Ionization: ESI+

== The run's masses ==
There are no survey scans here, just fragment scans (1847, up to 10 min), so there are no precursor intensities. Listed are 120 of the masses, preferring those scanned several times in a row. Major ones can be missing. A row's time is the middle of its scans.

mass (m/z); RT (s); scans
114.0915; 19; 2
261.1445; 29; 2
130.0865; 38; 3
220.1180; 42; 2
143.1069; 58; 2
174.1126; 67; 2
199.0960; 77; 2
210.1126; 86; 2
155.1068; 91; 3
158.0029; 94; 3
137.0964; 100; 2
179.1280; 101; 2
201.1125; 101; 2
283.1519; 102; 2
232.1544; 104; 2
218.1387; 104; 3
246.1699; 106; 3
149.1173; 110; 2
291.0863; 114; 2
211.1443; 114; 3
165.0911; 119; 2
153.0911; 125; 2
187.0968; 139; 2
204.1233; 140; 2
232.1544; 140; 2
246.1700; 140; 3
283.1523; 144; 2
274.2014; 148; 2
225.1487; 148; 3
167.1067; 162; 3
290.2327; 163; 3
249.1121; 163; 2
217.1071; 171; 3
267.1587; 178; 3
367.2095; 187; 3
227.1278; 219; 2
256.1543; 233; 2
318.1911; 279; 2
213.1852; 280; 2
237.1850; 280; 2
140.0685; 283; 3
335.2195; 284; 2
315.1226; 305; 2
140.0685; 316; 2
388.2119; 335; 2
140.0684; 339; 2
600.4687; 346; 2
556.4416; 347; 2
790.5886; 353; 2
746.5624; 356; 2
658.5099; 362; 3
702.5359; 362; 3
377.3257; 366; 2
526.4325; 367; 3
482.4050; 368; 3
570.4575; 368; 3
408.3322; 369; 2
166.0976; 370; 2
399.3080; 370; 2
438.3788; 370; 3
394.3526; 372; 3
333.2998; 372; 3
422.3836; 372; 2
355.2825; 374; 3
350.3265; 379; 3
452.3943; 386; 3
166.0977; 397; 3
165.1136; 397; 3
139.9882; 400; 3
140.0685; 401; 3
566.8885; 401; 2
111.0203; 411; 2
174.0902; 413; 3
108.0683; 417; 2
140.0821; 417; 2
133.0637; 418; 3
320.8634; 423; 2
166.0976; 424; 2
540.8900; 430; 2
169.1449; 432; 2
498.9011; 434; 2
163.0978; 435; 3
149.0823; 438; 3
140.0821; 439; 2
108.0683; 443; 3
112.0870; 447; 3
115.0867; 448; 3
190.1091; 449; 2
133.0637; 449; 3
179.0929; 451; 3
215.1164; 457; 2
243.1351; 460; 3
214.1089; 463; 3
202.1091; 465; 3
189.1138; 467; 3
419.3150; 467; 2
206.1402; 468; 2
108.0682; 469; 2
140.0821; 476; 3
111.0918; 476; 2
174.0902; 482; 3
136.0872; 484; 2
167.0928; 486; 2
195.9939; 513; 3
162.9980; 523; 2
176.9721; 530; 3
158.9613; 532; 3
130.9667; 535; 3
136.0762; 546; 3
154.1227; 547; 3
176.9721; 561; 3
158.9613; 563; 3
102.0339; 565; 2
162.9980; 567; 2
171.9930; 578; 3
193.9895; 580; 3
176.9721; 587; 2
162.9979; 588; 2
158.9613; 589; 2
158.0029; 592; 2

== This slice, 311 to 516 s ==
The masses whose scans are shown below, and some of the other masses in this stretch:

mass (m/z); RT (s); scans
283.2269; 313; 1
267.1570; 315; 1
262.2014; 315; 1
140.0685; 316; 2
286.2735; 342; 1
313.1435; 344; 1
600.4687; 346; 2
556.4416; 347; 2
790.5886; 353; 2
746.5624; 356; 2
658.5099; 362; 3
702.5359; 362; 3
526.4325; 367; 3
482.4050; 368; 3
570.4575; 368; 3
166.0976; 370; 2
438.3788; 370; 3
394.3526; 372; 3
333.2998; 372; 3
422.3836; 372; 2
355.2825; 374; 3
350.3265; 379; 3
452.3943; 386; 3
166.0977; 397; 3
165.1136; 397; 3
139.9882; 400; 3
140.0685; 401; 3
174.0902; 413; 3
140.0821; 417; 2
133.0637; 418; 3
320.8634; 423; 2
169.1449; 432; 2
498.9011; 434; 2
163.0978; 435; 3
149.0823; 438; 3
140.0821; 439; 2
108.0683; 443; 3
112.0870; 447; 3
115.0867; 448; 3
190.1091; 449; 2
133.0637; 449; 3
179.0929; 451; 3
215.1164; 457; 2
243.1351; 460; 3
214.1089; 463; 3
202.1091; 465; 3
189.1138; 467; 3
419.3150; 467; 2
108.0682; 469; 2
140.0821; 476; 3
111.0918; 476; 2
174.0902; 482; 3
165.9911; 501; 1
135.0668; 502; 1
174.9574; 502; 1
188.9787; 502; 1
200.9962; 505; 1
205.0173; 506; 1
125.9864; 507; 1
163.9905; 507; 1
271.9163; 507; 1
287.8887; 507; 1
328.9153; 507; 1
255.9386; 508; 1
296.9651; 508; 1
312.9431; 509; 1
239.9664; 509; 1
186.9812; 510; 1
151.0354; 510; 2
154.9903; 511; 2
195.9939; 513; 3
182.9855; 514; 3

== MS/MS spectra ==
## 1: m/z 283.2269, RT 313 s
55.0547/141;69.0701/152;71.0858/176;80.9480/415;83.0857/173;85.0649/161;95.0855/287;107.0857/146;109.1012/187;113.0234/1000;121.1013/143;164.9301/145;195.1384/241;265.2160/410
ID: Composition C17H31O3+; not identified further.
Peak formulas, by exact mass: 55.0547 C4H7+ | 69.0701 C5H9+ | 71.0858 C5H11+ | 83.0857 C6H11+ | 85.0649 C5H9O+ | 95.0855 C7H11+ | 107.0857 C8H11+ | 109.1012 C8H13+ | 113.0234 C5H5O3+ | 121.1013 C9H13+ | 195.1384 C12H19O2+ loss of C5H12O | 265.2160 C17H29O2+ loss of H2O

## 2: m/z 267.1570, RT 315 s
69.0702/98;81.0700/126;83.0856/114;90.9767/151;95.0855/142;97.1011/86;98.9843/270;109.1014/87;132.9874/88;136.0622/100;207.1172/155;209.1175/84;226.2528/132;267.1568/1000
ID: Ion formula probably C13H24NaO4+. This ion alone may not settle the call.
Peak formulas, by exact mass: 69.0702 C5H9+ | 81.0700 C6H9+ | 83.0856 C6H11+ | 95.0855 C7H11+ | 97.1011 C7H13+ | 109.1014 C8H13+ | 267.1568 C13H24NaO4+ (precursor)

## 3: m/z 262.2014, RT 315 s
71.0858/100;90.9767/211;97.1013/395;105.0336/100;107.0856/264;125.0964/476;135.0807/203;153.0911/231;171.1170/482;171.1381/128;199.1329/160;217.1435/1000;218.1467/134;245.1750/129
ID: Likely Diethyl azelate, CCOC(=O)CCCCCCCC(=O)OCC (C13H24O4, [M+NH4]+). Class: Fatty Acyls.
Chance of each structure for C13H24O4 [M+NH4]+: Diethyl azelate, CCOC(=O)CCCCCCCC(=O)OCC, p=72% | none of these, p=28%
Peak formulas, by exact mass: 71.0858 C5H11+ | 97.1013 C7H13+ | 105.0336 C7H5O+ | 107.0856 C8H11+ | 125.0964 C8H13O+ | 135.0807 C9H11O+ | 171.1381 C10H19O2+ (piece *CCCCCCCC(=O)OCC) | 199.1329 C11H19O3+ (piece *C(=O)CCCCCCCC(=O)OCC) | 217.1435 C11H21O4+ loss of C2H7N | 245.1750 C13H25O4+ loss of NH3

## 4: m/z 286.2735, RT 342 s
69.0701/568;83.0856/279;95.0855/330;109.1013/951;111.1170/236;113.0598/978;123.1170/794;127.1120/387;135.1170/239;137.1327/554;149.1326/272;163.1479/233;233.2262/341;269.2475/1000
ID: Composition C17H36NO2+; not identified further.
Peak formulas, by exact mass: 69.0701 C5H9+ | 83.0856 C6H11+ | 95.0855 C7H11+ | 109.1013 C8H13+ | 111.1170 C8H15+ | 113.0598 C6H9O2+ | 123.1170 C9H15+ | 127.1120 C8H15O+ | 135.1170 C10H15+ | 137.1327 C10H17+ | 149.1326 C11H17+ | 233.2262 C17H29+ loss of 2 H2O + NH3 | 269.2475 C17H33O2+ loss of NH3

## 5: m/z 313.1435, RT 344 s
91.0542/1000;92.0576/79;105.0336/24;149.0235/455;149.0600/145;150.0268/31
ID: Benzyl butyl phthalate, CCCCOC(=O)c1ccccc1C(=O)OCc1ccccc1 or a close isomer (C19H20O4, [M+H]+). Class: Benzene and substituted derivatives.
Peak formulas, by exact mass: 91.0542 C7H7+ | 149.0235 C8H5O3+ | 149.0600 C9H9O2+

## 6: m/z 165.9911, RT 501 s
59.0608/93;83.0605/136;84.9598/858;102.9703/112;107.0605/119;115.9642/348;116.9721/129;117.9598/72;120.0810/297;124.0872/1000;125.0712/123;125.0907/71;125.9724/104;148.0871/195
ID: Reads as inorganic or metal-containing ion. A better scan would help confirm this.

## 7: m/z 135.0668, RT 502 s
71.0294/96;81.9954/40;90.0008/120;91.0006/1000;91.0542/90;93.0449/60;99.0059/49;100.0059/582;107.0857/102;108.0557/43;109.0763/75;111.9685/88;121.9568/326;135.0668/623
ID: Composition C6H7N4+; not identified further. A better scan would help confirm this. Some main peaks are unassigned, so the spectrum may be mixed.

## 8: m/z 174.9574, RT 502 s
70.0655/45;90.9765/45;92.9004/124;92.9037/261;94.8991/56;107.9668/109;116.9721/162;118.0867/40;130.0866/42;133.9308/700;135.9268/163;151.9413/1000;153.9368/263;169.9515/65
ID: Reads as inorganic or metal-containing ion.

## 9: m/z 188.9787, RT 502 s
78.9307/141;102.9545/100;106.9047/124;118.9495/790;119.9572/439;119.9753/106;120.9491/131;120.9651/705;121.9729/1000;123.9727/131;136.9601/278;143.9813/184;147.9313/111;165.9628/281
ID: Reads as inorganic or metal-containing ion.

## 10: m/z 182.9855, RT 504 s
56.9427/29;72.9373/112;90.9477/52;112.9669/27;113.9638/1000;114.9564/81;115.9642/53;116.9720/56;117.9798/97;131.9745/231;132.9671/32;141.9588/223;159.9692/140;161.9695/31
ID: Reads as inorganic or metal-containing ion.

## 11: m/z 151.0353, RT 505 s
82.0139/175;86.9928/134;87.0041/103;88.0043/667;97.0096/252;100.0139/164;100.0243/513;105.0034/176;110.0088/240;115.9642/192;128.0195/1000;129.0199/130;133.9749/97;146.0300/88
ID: Likely magnesium adduct ion: MgC5H7N2O2+. A better scan would help confirm this.

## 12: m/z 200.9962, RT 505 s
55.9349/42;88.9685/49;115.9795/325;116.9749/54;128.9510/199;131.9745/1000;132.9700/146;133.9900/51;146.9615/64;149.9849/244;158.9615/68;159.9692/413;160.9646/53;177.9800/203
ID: Reads as inorganic or metal-containing ion.

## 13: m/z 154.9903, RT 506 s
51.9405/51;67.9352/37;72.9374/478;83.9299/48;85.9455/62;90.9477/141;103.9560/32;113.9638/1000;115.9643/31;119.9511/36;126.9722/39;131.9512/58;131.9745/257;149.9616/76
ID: Reads as inorganic or metal-containing ion.

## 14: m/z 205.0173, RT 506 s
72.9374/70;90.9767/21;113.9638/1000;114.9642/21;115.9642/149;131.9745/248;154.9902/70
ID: Reads as inorganic or metal-containing ion.

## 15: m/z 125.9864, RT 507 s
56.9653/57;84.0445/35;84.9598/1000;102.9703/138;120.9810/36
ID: Likely calcium adduct ion: CaC3H4NO2+.

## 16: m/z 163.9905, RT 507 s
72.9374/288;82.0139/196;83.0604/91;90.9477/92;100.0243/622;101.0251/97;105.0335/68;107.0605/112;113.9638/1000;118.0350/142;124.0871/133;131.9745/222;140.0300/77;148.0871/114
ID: Likely iron adduct ion: FeC5H6N3+.

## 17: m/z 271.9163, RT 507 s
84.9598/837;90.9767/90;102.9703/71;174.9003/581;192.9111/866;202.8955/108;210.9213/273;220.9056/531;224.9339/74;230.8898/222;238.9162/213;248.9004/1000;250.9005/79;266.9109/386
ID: Reads as inorganic or metal-containing ion.

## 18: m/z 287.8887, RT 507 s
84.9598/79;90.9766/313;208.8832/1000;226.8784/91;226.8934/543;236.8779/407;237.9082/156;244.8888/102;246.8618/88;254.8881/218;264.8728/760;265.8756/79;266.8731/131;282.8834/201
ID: Reads as inorganic or metal-containing ion.

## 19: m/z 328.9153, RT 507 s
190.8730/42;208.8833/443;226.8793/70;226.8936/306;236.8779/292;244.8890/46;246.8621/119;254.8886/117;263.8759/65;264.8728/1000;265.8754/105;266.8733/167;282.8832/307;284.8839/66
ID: Reads as inorganic or metal-containing ion.

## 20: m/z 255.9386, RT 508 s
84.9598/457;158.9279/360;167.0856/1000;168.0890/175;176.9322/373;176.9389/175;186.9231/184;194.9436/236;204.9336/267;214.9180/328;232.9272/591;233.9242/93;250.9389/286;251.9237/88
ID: Reads as inorganic or metal-containing ion.

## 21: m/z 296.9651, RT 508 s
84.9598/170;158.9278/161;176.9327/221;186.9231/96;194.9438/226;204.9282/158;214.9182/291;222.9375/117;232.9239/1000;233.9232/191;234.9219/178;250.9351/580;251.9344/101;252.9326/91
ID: Reads as inorganic or metal-containing ion.

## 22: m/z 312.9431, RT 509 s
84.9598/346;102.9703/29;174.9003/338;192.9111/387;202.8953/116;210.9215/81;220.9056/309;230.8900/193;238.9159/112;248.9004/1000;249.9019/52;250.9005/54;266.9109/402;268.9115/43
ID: Reads as inorganic or metal-containing ion.

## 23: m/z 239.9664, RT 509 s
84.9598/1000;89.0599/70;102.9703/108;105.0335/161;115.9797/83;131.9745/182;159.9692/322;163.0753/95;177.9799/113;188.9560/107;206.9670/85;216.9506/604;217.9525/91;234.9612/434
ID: Reads as inorganic or metal-containing ion.

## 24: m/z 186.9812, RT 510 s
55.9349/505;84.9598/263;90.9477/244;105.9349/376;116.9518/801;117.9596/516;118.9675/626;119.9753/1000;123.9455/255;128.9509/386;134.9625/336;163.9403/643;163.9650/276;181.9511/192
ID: Reads as inorganic or metal-containing ion.

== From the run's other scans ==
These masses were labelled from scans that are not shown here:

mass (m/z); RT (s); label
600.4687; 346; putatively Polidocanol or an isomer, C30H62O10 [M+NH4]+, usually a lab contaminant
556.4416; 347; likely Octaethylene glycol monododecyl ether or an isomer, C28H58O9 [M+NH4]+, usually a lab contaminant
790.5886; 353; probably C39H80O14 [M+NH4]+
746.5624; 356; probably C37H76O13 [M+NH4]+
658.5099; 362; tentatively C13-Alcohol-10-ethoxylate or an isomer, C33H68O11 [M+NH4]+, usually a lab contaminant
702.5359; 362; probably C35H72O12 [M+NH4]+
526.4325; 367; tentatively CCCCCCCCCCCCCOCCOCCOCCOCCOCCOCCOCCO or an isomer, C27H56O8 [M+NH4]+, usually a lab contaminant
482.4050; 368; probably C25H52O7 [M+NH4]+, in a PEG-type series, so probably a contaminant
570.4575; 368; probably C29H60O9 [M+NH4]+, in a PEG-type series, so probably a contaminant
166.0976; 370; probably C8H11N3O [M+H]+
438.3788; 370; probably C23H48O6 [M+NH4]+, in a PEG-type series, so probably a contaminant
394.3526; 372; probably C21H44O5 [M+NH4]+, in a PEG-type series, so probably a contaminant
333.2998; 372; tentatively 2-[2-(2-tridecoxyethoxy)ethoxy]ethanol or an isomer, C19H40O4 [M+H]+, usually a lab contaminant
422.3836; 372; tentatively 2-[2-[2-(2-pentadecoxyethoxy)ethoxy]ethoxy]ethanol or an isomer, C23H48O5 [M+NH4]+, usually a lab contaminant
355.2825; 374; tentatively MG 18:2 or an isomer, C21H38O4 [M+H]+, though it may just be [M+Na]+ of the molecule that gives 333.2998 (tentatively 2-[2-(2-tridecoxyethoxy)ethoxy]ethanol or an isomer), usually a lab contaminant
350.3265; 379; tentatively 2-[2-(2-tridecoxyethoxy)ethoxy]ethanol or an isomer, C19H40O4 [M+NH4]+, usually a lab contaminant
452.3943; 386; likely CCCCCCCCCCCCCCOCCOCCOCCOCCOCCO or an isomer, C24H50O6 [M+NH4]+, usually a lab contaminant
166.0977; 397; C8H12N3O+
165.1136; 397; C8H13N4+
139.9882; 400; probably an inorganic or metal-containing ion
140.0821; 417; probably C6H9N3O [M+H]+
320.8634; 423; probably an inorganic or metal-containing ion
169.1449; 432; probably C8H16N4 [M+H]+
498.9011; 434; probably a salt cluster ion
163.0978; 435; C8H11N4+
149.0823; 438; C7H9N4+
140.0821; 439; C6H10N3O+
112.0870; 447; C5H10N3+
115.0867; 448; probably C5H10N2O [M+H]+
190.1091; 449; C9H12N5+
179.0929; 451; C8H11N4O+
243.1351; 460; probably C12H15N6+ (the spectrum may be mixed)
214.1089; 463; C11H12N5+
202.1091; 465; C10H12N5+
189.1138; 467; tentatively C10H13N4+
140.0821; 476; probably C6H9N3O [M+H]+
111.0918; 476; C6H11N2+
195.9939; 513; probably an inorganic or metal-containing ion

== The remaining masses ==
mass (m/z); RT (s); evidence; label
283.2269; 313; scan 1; C17H31O3+
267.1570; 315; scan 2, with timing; probably [M+Na]+ of the molecule that gives 262.2014 (likely Diethyl azelate), usually a lab contaminant
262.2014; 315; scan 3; likely Diethyl azelate, C13H24O4 [M+NH4]+, usually a lab contaminant
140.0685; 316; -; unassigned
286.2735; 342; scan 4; C17H36NO2+
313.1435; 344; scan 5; Benzyl butyl phthalate or an isomer, C19H20O4 [M+H]+, usually a lab contaminant
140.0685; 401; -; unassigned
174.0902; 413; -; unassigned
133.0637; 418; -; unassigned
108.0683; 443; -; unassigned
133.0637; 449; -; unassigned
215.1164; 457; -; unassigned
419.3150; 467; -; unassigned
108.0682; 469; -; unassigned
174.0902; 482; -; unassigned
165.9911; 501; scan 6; probably an inorganic or metal-containing ion
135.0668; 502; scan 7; probably C6H7N4+ (the spectrum may be mixed)
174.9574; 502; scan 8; probably an inorganic or metal-containing ion
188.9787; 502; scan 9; probably an inorganic or metal-containing ion
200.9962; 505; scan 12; probably an inorganic or metal-containing ion
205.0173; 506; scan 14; probably an inorganic or metal-containing ion
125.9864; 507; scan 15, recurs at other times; probably a calcium adduct ion (perhaps background, or a peak's tail)
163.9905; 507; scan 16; probably an iron adduct ion
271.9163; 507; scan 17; probably an inorganic or metal-containing ion
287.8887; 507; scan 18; probably an inorganic or metal-containing ion
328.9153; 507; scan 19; probably an inorganic or metal-containing ion
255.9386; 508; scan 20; probably an inorganic or metal-containing ion
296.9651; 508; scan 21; probably an inorganic or metal-containing ion
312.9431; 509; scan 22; probably an inorganic or metal-containing ion
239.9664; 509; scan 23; probably an inorganic or metal-containing ion
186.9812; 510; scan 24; probably an inorganic or metal-containing ion
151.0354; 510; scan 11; probably a magnesium adduct ion
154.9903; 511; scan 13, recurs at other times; probably an inorganic or metal-containing ion (perhaps background, or a peak's tail)
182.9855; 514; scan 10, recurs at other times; probably an inorganic or metal-containing ion (perhaps background, or a peak's tail)

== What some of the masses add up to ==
- At 315 s, 2 masses probably come from one molecule, likely Diethyl azelate (C13H24O4), usually a lab contaminant: 262.2014 [M+NH4]+ and 267.1570 [M+Na]+.